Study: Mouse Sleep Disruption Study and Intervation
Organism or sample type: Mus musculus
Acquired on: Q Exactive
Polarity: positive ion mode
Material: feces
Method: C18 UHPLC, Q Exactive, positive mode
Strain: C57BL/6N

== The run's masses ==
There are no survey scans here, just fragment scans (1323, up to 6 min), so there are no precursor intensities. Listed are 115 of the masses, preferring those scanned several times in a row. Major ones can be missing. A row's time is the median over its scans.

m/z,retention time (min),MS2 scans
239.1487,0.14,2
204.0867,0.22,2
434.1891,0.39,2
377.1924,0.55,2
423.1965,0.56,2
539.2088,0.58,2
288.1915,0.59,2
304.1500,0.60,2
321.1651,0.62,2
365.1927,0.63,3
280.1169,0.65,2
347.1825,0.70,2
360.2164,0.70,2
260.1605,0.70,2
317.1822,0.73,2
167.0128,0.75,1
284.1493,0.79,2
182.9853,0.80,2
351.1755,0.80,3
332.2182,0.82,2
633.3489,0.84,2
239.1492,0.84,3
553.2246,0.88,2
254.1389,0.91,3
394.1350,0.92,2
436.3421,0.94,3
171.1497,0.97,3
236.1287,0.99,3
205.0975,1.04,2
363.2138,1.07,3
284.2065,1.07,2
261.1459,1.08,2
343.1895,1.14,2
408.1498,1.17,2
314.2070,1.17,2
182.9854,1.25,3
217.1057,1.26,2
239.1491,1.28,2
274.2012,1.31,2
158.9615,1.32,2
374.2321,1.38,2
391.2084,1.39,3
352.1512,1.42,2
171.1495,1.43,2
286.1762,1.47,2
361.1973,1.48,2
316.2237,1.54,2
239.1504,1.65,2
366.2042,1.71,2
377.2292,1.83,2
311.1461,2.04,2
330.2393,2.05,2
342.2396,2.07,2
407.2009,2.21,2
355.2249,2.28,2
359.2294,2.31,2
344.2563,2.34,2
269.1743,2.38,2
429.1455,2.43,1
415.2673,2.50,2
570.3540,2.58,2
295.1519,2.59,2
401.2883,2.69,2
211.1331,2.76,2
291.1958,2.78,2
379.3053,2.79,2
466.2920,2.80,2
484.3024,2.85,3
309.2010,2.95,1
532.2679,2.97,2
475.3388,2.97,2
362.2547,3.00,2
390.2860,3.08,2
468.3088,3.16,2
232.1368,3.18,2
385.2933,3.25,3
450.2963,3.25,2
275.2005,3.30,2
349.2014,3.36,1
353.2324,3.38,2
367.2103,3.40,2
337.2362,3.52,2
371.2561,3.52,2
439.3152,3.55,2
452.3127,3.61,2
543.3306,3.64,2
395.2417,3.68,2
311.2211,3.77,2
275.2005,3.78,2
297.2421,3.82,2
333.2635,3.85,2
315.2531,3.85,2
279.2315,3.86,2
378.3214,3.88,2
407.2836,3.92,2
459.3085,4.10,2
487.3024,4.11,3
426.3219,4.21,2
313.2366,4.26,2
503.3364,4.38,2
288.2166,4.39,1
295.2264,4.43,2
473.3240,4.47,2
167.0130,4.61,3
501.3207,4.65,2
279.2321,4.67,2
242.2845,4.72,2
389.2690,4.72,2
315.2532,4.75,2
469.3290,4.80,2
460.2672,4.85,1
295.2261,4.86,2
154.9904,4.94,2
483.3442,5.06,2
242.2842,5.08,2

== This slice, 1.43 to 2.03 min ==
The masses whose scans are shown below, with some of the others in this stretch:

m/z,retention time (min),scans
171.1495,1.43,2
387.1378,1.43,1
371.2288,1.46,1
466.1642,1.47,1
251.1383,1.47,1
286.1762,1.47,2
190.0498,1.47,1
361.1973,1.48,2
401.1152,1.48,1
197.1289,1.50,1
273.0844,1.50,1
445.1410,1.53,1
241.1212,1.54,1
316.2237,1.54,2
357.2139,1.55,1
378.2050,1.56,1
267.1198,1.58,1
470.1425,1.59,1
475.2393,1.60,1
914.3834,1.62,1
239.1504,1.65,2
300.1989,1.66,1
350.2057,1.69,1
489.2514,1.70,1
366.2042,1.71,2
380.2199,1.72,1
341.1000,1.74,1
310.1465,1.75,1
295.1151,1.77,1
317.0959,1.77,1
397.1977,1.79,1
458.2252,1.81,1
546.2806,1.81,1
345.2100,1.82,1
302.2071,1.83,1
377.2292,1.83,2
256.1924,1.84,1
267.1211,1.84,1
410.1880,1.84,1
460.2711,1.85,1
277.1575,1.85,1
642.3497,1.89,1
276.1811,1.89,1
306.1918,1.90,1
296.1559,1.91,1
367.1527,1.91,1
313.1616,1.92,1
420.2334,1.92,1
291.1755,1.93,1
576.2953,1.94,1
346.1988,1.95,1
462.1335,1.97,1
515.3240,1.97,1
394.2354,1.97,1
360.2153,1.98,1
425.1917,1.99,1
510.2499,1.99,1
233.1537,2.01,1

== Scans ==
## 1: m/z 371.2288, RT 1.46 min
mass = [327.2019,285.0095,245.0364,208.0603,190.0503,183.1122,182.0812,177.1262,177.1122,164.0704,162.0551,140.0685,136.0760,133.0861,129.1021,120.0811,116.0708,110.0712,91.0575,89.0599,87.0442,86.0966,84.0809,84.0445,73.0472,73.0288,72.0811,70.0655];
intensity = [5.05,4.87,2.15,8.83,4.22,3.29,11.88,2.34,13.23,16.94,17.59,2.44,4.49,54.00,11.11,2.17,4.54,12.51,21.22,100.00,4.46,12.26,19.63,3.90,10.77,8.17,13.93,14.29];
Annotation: Low-mass fragments fit 133.0861 C6H13O3+, 110.0712 C5H8N3+, 89.0599 C4H9O2+, 86.0966 C5H12N+, 84.0809 C5H10N+, 73.0288 C3H5O2+, 72.0811 C4H10N+, 70.0655 C4H8N+. Often a marker: 133.0861 (polyethylene glycol unit), 89.0599 (polyethylene glycol unit), 84.0809 (lysine or pipecolate immonium); isomers are possible. Formula candidates: C17H31N4O5+ 0.28.

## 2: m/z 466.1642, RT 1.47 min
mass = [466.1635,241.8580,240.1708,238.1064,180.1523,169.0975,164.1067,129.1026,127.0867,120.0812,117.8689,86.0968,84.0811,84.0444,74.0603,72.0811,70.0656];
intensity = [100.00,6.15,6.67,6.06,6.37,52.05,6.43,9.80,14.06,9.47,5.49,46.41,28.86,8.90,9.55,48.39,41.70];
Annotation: Low-mass fragments fit 169.0975 C8H13N2O2+, 129.1026 C6H13N2O+, 127.0867 C6H11N2O+, 120.0812 C8H10N+, 86.0968 C5H12N+, 84.0811 C5H10N+, 84.0444 C4H6NO+, 74.0603 C3H8NO+, 72.0811 C4H10N+, 70.0656 C4H8N+. Often a marker: 120.0812 (phenylalanine immonium), 86.0968 (leucine or isoleucine immonium), 84.0811 (lysine or pipecolate immonium); isomers are possible. Formula candidates: C21H28N3O7S+ 0.42.

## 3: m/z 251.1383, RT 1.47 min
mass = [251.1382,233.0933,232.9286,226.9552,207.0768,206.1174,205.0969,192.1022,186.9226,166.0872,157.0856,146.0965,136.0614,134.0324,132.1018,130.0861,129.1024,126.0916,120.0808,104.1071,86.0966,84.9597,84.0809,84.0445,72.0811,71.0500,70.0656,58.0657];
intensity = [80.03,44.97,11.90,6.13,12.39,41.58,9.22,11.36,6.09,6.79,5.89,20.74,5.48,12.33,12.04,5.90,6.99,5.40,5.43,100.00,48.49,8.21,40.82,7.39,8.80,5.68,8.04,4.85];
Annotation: Best ion formula, uncertain: C13H19N2O3+. A better scan would help confirm this. Confidence 0.84.
Peak assignments:
58.0657: C3H8N+
70.0656: C4H8N+
71.0500: C4H7O+
72.0811: C4H10N+
84.0445: C4H6NO+
84.0809: C5H10N+
86.0966: C5H12N+
104.1071: C5H14NO+
120.0808: C8H10N+
126.0916: C7H12NO+
129.1024: C6H13N2O+
130.0861: C6H12NO2+
132.1018: C6H14NO2+
146.0965: C10H12N+
157.0856: C8H13O3+
166.0872: C9H12NO2+
192.1022: C11H14NO2+
205.0969: C11H13N2O2+
206.1174: C12H16NO2+
207.0768: C10H11N2O3+
251.1382: C13H19N2O3+ precursor

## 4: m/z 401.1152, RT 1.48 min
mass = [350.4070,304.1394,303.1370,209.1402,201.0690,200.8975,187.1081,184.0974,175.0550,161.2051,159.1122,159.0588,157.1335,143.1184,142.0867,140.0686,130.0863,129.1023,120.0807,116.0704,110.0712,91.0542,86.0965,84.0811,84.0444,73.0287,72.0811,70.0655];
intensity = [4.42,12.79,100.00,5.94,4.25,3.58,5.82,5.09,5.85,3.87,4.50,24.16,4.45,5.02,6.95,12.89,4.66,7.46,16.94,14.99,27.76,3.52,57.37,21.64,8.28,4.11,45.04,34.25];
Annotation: Tentatively S-acetylphosphopantotheine, CC(=O)SCCNC(=O)CCNC(=O)C(O)C(C)(C)COP(=O)(O)O (C13H25N2O8PS, [M+H]+). Confidence 0.65.
Peak assignments:
70.0655: C4H8N+
72.0811: C4H10N+
73.0287: C3H5O2+
84.0444: C4H6NO+
84.0811: C5H10N+
86.0965: C5H12N+
116.0704: C5H10NO2+
120.0807: C8H10N+
129.1023: C6H13N2O+
130.0863: C6H12NO2+
142.0867: C7H12NO2+
143.1184: C7H15N2O+
157.1335: C8H17N2O+
159.0588: C6H11N2OS+
159.1122: C7H15N2O2+
184.0974: C9H14NO3+
187.1081: C8H15N2O3+
201.0690: C8H13N2O2S+
303.1370: C13H23N2O4S+
Chance of each structure for C13H25N2O8PS [M+H]+:
0.65 S-acetylphosphopantotheine, CC(=O)SCCNC(=O)CCNC(=O)C(O)C(C)(C)COP(=O)(O)O
0.35 other

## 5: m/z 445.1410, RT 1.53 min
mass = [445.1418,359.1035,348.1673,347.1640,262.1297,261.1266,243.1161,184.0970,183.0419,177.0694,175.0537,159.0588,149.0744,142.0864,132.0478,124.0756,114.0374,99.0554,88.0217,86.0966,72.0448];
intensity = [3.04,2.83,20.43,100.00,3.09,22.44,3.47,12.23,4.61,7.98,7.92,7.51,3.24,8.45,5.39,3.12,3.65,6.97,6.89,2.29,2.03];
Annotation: Likely formula C15H29N2O9PS ([M+H]+, ion C15H30N2O9PS+). Confidence 0.94. Likely class: Carboxylic acids and derivatives.
Peak assignments:
88.0217: C3H6NS+
99.0554: C4H7N2O+
132.0478: C5H10NOS+
142.0864: C7H12NO2+
159.0588: C6H11N2OS+
183.0419: C5H12O5P+
184.0970: C9H14NO3+
347.1640: C15H27N2O5S+
445.1418: C15H30N2O9PS+ precursor

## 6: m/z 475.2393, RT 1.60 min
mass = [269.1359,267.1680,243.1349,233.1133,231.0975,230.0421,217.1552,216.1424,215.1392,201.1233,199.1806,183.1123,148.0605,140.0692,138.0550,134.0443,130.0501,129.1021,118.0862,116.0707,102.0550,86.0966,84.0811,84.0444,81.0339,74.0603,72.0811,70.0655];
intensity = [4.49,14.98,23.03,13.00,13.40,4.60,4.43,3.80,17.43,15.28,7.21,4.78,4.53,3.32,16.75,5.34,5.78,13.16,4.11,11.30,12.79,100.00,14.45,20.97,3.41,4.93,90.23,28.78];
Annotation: Likely formula C20H34N4O9 ([M+H]+, ion C20H35N4O9+). Confidence 0.94. Likely class: Polypeptides.
Peak assignments:
70.0655: C4H8N+
72.0811: C4H10N+
74.0603: C3H8NO+
84.0444: C4H6NO+
84.0811: C5H10N+
86.0966: C5H12N+
102.0550: C4H8NO2+
116.0707: C5H10NO2+
118.0862: C5H12NO2+
129.1021: C6H13N2O+
130.0501: C5H8NO3+
134.0443: C4H8NO4+
138.0550: C7H8NO2+
148.0605: C5H10NO4+
183.1123: C9H15N2O2+
199.1806: C11H23N2O+
201.1233: C9H17N2O3+
215.1392: C10H19N2O3+
217.1552: C10H21N2O3+
231.0975: C9H15N2O5+
233.1133: C9H17N2O5+
243.1349: C11H19N2O4+
269.1359: C9H21N2O7+

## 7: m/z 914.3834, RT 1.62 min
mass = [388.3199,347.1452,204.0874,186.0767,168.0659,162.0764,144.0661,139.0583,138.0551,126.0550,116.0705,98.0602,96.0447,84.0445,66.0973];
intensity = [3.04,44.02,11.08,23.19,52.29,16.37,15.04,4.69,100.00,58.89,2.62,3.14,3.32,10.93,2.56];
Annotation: Low-mass fragments fit 168.0659 C8H10NO3+, 144.0661 C6H10NO3+, 138.0551 C7H8NO2+, 84.0445 C4H6NO+.

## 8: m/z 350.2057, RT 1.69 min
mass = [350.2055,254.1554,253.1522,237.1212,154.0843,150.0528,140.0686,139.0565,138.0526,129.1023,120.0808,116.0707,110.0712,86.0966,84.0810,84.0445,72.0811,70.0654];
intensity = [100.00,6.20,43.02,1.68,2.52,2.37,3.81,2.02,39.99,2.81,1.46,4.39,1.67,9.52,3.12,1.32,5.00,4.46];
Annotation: Likely formula C16H29N3O4 ([M+Na]+, ion C16H29N3NaO4+). Confidence 0.96. Likely class: Carboxylic acids and derivatives.
Peak assignments:
70.0654: C4H8N+
72.0811: C4H10N+
84.0810: C5H10N+
86.0966: C5H12N+
116.0707: C5H10NO2+
129.1023: C6H13N2O+
138.0526: C5H9NNaO2+
140.0686: C5H11NNaO2+
150.0528: C6H9NNaO2+
154.0843: C6H13NNaO2+
253.1522: C11H22N2NaO3+
350.2055: C16H29N3NaO4+ precursor
Chance of each structure for C16H29N3O4 [M+Na]+:
0.22 Val-Leu-Pro, CC(C)CC(NC(=O)C(N)C(C)C)C(=O)N1CCCC1C(=O)O
0.14 Val-Ile-Pro, CCC(C)C(NC(=O)C(N)C(C)C)C(=O)N1CCCC1C(=O)O
0.64 other

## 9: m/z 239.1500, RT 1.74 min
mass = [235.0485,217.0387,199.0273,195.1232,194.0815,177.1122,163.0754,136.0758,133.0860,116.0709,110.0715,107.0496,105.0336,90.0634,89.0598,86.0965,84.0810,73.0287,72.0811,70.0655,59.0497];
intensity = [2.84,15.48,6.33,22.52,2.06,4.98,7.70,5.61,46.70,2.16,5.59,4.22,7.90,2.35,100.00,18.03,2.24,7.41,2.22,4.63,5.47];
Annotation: Low-mass fragments fit 136.0758 C8H10NO+, 89.0598 C4H9O2+, 86.0965 C5H12N+, 59.0497 C3H7O+. Often a marker: 89.0598 (polyethylene glycol unit), 86.0965 (leucine or isoleucine immonium); isomers are possible.

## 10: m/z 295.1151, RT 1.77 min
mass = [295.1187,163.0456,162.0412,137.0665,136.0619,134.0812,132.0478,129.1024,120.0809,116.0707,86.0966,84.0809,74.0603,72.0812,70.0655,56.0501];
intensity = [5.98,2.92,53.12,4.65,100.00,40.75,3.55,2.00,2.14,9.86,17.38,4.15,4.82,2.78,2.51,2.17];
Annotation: Likely formula C11H14N6O4 ([M+H]+, ion C11H15N6O4+). Confidence 0.98.
Peak assignments:
74.0603: C3H8NO+
84.0809: C5H10N+
86.0966: C5H12N+
116.0707: C5H10NO2+
134.0812: C5H12NO3+
136.0619: C5H6N5+
162.0412: C6H4N5O+
295.1187: C11H15N6O4+ precursor
Chance of each structure for C11H14N6O4 [M+H]+:
0.21 COC(=O)C(NC(=O)Nc1ncnc2nc[nH]c12)C(C)O (in silico)
0.79 other

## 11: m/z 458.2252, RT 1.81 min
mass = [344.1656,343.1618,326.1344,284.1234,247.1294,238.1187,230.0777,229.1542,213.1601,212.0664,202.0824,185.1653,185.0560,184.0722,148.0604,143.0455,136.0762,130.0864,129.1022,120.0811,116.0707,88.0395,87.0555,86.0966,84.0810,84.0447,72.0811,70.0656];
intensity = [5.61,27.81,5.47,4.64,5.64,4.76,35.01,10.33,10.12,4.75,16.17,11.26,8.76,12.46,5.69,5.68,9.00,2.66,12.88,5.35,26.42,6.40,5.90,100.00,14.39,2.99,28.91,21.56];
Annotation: Likely formula C19H31N5O8 ([M+H]+, ion C19H32N5O8+). Confidence 0.99.
Peak assignments:
70.0656: C4H8N+
72.0811: C4H10N+
84.0810: C5H10N+
86.0966: C5H12N+
87.0555: C3H7N2O+
88.0395: C3H6NO2+
116.0707: C5H10NO2+
120.0811: C8H10N+
129.1022: C6H13N2O+
136.0762: C8H10NO+
143.0455: C5H7N2O3+
148.0604: C5H10NO4+
185.0560: C7H9N2O4+
185.1653: C10H21N2O+
202.0824: C7H12N3O4+
212.0664: C8H10N3O4+
213.1601: C11H21N2O2+
229.1542: C11H21N2O3+
230.0777: C8H12N3O5+
238.1187: C11H16N3O3+
247.1294: C10H19N2O5+
284.1234: C12H18N3O5+
326.1344: C14H20N3O6+
343.1618: C14H23N4O6+

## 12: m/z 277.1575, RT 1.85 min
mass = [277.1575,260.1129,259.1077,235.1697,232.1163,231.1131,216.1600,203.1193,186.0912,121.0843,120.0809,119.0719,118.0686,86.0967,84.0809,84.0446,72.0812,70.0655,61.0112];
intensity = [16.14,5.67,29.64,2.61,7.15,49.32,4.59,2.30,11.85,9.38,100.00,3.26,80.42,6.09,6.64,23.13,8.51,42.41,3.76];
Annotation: Likely formula C12H24N2O3S ([M+H]+, ion C12H25N2O3S+). Confidence 0.96. Likely class: Carboxylic acids and derivatives.
Peak assignments:
70.0655: C4H8N+
72.0812: C4H10N+
84.0446: C4H6NO+
84.0809: C5H10N+
86.0967: C5H12N+
118.0686: C5H12NS+
120.0809: C8H10N+
216.1600: C11H22NO3+
277.1575: C12H25N2O3S+ precursor
Chance of each structure for C12H24N2O3S [M+H]+:
0.15 CCC(C)C(NC(=O)C(CCSC)NC)C(=O)O (in silico)
0.04 CNC(CCSC)C(=O)NC(CC(C)C)C(=O)O (in silico)
0.81 other

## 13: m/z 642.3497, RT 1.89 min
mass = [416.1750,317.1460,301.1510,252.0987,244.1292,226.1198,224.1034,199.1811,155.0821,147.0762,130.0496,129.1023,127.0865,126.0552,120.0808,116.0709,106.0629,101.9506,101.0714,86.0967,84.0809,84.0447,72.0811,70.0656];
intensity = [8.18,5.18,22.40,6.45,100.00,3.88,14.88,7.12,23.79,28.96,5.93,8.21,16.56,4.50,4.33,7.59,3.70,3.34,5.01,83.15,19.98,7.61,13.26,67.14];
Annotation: Likely formula C28H47N7O10 ([M+H]+, ion C28H48N7O10+). Confidence 0.99. Likely class: Polypeptides.
Peak assignments:
70.0656: C4H8N+
72.0811: C4H10N+
84.0447: C4H6NO+
84.0809: C5H10N+
86.0967: C5H12N+
101.0714: C4H9N2O+
116.0709: C5H10NO2+
120.0808: C8H10N+
126.0552: C6H8NO2+
127.0865: C6H11N2O+
129.1023: C6H13N2O+
130.0496: C5H8NO3+
147.0762: C5H11N2O3+
155.0821: C7H11N2O2+
199.1811: C11H23N2O+
224.1034: C10H14N3O3+
244.1292: C10H18N3O4+
416.1750: C11H26N7O10+

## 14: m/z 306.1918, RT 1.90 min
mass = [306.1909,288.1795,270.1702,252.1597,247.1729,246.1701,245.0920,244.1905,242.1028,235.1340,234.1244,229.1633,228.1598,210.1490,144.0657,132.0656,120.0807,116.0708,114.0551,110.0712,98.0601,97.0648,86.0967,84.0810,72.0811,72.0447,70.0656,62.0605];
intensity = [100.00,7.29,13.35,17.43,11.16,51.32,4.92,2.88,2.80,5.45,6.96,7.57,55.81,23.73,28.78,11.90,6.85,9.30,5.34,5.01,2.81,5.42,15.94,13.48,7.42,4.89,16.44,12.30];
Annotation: Likely formula C14H27NO6 ([M+H]+, ion C14H28NO6+). Confidence 0.94.
Peak assignments:
62.0605: C2H8NO+
70.0656: C4H8N+
72.0447: C3H6NO+
72.0811: C4H10N+
84.0810: C5H10N+
86.0967: C5H12N+
97.0648: C6H9O+
98.0601: C5H8NO+
114.0551: C5H8NO2+
116.0708: C5H10NO2+
120.0807: C8H10N+
132.0656: C5H10NO3+
144.0657: C6H10NO3+
210.1490: C12H20NO2+
228.1598: C12H22NO3+
234.1244: C14H18O3+•
235.1340: C14H19O3+
244.1905: C13H26NO3+
246.1701: C12H24NO4+
252.1597: C14H22NO3+
270.1702: C14H24NO4+
288.1795: C14H26NO5+
306.1909: C14H28NO6+ precursor

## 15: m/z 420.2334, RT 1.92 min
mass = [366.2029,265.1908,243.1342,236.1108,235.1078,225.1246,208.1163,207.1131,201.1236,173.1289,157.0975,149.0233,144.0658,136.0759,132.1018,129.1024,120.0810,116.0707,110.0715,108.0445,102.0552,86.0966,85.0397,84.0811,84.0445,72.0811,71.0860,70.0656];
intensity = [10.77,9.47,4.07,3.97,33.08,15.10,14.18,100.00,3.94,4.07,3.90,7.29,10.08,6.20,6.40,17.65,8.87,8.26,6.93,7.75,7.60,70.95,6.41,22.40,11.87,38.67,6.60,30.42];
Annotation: Precursor loses 3 H2O to 366.2029. Low-mass fragments fit 144.0658 C6H10NO3+, 136.0759 C8H10NO+, 129.1024 C6H13N2O+, 120.0810 C8H10N+, 116.0707 C5H10NO2+, 108.0445 C6H6NO+, 102.0552 C4H8NO2+, 86.0966 C5H12N+, 85.0397 C3H5N2O+, 84.0811 C5H10N+, 84.0445 C4H6NO+, 72.0811 C4H10N+, 71.0860 C5H11+, 70.0656 C4H8N+. Often a marker: 86.0966 (leucine or isoleucine immonium), 84.0811 (lysine or pipecolate immonium), 70.0656 (proline immonium); isomers are possible. Formula candidates: C18H34N3O8+ 0.08.

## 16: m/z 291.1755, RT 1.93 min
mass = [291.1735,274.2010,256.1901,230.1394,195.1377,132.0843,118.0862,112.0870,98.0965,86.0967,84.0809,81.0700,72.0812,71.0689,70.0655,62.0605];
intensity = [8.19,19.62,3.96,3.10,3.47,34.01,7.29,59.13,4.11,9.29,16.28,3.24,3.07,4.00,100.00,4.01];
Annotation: Likely formula C13H26N2O3S ([M+H]+, ion C13H27N2O3S+). Confidence 0.94. Likely class: Carboxylic acids and derivatives.
Peak assignments:
62.0605: C2H8NO+
70.0655: C4H8N+
84.0809: C5H10N+
86.0967: C5H12N+
98.0965: C6H12N+
118.0862: C5H12NO2+
132.0843: C6H14NS+
291.1735: C13H27N2O3S+ precursor

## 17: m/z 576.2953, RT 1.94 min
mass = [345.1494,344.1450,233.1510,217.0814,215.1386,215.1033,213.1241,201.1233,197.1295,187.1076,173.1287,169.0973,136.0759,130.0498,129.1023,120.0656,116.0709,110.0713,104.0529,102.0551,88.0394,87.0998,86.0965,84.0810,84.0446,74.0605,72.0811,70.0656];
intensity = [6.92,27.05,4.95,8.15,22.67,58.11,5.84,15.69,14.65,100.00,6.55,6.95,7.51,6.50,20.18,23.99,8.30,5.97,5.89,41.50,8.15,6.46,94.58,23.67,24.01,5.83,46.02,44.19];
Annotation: Low-mass fragments fit 173.1287 C8H17N2O2+, 136.0759 C8H10NO+, 130.0498 C5H8NO3+, 120.0656 C4H10NO3+, 116.0709 C5H10NO2+, 110.0713 C5H8N3+, 102.0551 C4H8NO2+, 88.0394 C3H6NO2+, 86.0965 C5H12N+, 84.0810 C5H10N+, 84.0446 C4H6NO+, 74.0605 C3H8NO+, 72.0811 C4H10N+, 70.0656 C4H8N+. Often a marker: 86.0965 (leucine or isoleucine immonium), 84.0810 (lysine or pipecolate immonium), 84.0446 (glutamate or glutamine fragment); isomers are possible. Formula candidates: C26H46N3O9S+ 0.14.

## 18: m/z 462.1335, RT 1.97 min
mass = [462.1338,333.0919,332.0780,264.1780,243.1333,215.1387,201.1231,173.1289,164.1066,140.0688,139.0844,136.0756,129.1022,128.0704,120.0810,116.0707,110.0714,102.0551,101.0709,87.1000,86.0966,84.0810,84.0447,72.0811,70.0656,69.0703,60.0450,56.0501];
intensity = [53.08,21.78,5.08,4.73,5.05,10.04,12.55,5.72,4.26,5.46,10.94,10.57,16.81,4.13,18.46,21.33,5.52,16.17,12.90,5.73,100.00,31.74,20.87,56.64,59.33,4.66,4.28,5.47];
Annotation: Precursor loses C5H7NO3 to 333.0919. Formula candidates: C21H24N3O7S+ 0.50. The first would be C21H23N3O7S as [M+H]+. If C21H24N3O7S+: fragment formulas: 333.0919 C16H17N2O4S+, 332.0780 C16H14NO7+, 243.1333 C11H19N2O4+, 201.1231 C9H17N2O3+, 173.1289 C8H17N2O2+, 164.1066 C10H14NO+, 136.0756 C8H10NO+, 129.1022 C6H13N2O+, 128.0704 C6H10NO2+, 120.0810 C8H10N+, 116.0707 C5H10NO2+, 110.0714 C5H8N3+, 102.0551 C4H8NO2+, 101.0709 C4H9N2O+, 86.0966 C5H12N+, 84.0810 C5H10N+, 84.0447 C4H6NO+, 72.0811 C4H10N+, 70.0656 C4H8N+, 69.0703 C5H9+, 60.0450 C2H6NO+, 56.0501 C3H6N+.

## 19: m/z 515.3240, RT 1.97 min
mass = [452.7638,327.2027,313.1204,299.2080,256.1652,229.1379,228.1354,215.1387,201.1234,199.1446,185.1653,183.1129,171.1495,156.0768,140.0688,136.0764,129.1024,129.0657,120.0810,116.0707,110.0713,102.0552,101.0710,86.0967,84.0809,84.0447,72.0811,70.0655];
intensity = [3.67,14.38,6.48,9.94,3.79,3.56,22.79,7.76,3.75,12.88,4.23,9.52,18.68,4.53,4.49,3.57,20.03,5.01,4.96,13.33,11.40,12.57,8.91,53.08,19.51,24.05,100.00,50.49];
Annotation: Low-mass fragments fit 171.1495 C9H19N2O+, 129.1024 C6H13N2O+, 129.0657 C5H9N2O2+, 116.0707 C5H10NO2+, 110.0713 C5H8N3+, 102.0552 C4H8NO2+, 101.0710 C4H9N2O+, 86.0967 C5H12N+, 84.0809 C5H10N+, 84.0447 C4H6NO+, 72.0811 C4H10N+, 70.0655 C4H8N+. Often a marker: 86.0967 (leucine or isoleucine immonium), 84.0809 (lysine or pipecolate immonium), 84.0447 (glutamate or glutamine fragment); isomers are possible. Formula candidates: C28H43N4O5+ 0.08.

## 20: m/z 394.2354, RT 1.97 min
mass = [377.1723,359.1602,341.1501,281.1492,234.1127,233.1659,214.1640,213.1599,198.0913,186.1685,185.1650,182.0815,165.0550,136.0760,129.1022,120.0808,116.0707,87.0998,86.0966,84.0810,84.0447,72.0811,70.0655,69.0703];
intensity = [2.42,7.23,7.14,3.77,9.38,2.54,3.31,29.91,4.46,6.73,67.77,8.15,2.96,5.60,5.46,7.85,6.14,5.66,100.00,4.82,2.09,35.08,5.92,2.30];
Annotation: Likely formula C20H31N3O5 ([M+H]+, ion C20H32N3O5+). Confidence 0.98. Likely class: Polypeptides.
Peak assignments:
70.0655: C4H8N+
72.0811: C4H10N+
84.0810: C5H10N+
86.0966: C5H12N+
116.0707: C5H10NO2+
120.0808: C8H10N+
129.1022: C6H13N2O+
136.0760: C8H10NO+
182.0815: C9H12NO3+
185.1650: C10H21N2O+
198.0913: C13H12NO+
213.1599: C11H21N2O2+
234.1127: C13H16NO3+
Chance of each structure for C20H31N3O5 [M+H]+:
0.06 Ile-Val-Tyr, CCC(C)C(N)C(=O)NC(C(=O)NC(Cc1ccc(O)cc1)C(=O)O)C(C)C
0.05 Val-Ile-Tyr, CCC(C)C(NC(=O)C(N)C(C)C)C(=O)NC(Cc1ccc(O)cc1)C(=O)O
0.89 other

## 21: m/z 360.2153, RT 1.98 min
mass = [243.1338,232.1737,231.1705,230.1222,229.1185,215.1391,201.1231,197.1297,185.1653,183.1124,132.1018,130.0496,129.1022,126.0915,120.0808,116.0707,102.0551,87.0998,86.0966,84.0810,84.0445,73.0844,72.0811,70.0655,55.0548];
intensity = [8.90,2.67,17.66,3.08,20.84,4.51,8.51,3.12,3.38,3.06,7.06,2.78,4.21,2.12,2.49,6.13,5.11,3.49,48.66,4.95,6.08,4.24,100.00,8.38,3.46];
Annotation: Likely formula C16H29N3O6 ([M+H]+, ion C16H30N3O6+). Confidence 0.96. Likely class: Carboxylic acids and derivatives.
Peak assignments:
70.0655: C4H8N+
72.0811: C4H10N+
84.0445: C4H6NO+
84.0810: C5H10N+
86.0966: C5H12N+
102.0551: C4H8NO2+
116.0707: C5H10NO2+
129.1022: C6H13N2O+
132.1018: C6H14NO2+
201.1231: C9H17N2O3+
215.1391: C10H19N2O3+
229.1185: C10H17N2O4+
231.1705: C11H23N2O3+
243.1338: C11H19N2O4+

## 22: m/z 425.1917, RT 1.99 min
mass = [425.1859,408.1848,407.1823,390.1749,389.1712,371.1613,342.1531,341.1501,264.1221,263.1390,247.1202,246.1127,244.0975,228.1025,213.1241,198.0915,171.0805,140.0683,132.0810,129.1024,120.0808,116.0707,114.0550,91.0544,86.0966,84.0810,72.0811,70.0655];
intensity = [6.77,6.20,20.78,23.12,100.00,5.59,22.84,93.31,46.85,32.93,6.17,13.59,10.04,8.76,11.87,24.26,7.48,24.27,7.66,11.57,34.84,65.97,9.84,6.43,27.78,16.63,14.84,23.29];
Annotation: Likely formula C20H28N2O8 ([M+H]+, ion C20H29N2O8+). Confidence 0.94. Likely class: Carboxylic acids and derivatives.
Peak assignments:
70.0655: C4H8N+
72.0811: C4H10N+
84.0810: C5H10N+
86.0966: C5H12N+
91.0544: C7H7+
114.0550: C5H8NO2+
116.0707: C5H10NO2+
120.0808: C8H10N+
129.1024: C6H13N2O+
132.0810: C9H10N+
171.0805: C12H11O+
198.0915: C13H12NO+
213.1241: C10H17N2O3+
228.1025: C14H14NO2+
244.0975: C14H14NO3+
246.1127: C14H16NO3+
263.1390: C14H19N2O3+
264.1221: C14H18NO4+
341.1501: C19H21N2O4+
371.1613: C20H23N2O5+
389.1712: C20H25N2O6+
407.1823: C20H27N2O7+
Chance of each structure for C20H28N2O8 [M+H]+:
0.13 O=C(CNC(Cc1ccccc1)C(=O)N1CCCC1C(=O)O)C(O)C(O)C(O)CO (in silico)
0.04 O=C(O)C1CCCN1C(=O)C(Cc1ccccc1)NCC1(O)OC(CO)C(O)C1O (in silico)
0.83 other

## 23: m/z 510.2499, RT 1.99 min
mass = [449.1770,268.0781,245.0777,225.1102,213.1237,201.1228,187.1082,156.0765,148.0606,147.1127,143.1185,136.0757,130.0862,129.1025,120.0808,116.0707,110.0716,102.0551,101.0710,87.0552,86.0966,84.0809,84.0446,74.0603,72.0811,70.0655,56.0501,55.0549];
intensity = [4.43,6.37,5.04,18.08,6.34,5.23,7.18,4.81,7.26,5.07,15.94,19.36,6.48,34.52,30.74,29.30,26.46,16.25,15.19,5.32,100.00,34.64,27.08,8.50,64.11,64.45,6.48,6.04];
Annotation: Low-mass fragments fit 147.1127 C6H15N2O2+, 143.1185 C7H15N2O+, 129.1025 C6H13N2O+, 120.0808 C8H10N+, 116.0707 C5H10NO2+, 102.0551 C4H8NO2+, 101.0710 C4H9N2O+, 87.0552 C3H7N2O+, 86.0966 C5H12N+, 84.0809 C5H10N+, 84.0446 C4H6NO+, 74.0603 C3H8NO+, 72.0811 C4H10N+, 70.0655 C4H8N+, 56.0501 C3H6N+, 55.0549 C4H7+. Often a marker: 120.0808 (phenylalanine immonium), 86.0966 (leucine or isoleucine immonium), 84.0809 (lysine or pipecolate immonium); isomers are possible.

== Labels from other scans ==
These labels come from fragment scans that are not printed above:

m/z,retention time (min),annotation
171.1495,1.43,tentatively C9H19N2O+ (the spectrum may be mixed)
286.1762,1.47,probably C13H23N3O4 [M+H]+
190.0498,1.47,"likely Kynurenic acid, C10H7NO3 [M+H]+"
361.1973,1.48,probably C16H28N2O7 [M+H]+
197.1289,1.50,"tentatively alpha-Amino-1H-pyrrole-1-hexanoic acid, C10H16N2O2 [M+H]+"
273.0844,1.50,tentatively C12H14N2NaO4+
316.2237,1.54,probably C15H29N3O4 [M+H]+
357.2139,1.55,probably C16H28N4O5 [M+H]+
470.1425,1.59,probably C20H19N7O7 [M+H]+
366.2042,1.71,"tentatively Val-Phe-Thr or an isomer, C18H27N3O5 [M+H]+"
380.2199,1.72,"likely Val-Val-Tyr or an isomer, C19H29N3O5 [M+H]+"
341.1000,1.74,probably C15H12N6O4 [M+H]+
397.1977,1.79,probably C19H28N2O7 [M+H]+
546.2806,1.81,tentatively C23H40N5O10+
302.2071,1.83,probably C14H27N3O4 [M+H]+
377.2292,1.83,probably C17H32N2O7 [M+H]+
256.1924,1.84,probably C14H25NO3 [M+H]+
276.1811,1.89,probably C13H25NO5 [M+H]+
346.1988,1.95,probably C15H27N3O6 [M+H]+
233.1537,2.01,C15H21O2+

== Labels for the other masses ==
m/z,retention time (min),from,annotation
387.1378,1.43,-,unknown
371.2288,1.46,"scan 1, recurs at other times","unknown (perhaps background, or a peak's tail)"
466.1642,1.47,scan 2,unknown
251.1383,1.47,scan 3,tentatively C13H19N2O3+
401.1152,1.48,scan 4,"tentatively S-acetylphosphopantotheine, C13H25N2O8PS [M+H]+"
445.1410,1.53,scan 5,probably C15H29N2O9PS [M+H]+
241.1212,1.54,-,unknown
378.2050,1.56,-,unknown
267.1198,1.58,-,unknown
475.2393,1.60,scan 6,probably C20H34N4O9 [M+H]+
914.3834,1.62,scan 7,unknown
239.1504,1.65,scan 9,unknown
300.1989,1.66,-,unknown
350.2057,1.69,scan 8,probably C16H29N3O4 [M+Na]+
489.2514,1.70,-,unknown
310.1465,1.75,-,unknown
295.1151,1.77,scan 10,probably C11H14N6O4 [M+H]+
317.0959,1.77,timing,probably [M+Na]+ of the molecule that gives 295.1151 (C11H14N6O4)
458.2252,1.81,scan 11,probably C19H31N5O8 [M+H]+
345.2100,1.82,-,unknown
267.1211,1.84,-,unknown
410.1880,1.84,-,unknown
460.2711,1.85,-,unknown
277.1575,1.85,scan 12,probably C12H24N2O3S [M+H]+
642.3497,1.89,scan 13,probably C28H47N7O10 [M+H]+
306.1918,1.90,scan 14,probably C14H27NO6 [M+H]+
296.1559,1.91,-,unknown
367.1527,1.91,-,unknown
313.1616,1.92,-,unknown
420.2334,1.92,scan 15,unknown
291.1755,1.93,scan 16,probably C13H26N2O3S [M+H]+
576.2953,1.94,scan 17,unknown
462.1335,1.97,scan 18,unknown
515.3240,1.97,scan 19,unknown
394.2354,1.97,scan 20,probably C20H31N3O5 [M+H]+
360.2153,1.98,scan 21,probably C16H29N3O6 [M+H]+
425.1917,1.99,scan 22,probably C20H28N2O8 [M+H]+
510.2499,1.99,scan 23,unknown

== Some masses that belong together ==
- At 1.77 min, 2 masses probably come from one molecule, C11H14N6O4: 295.1151 [M+H]+ and 317.0959 [M+Na]+.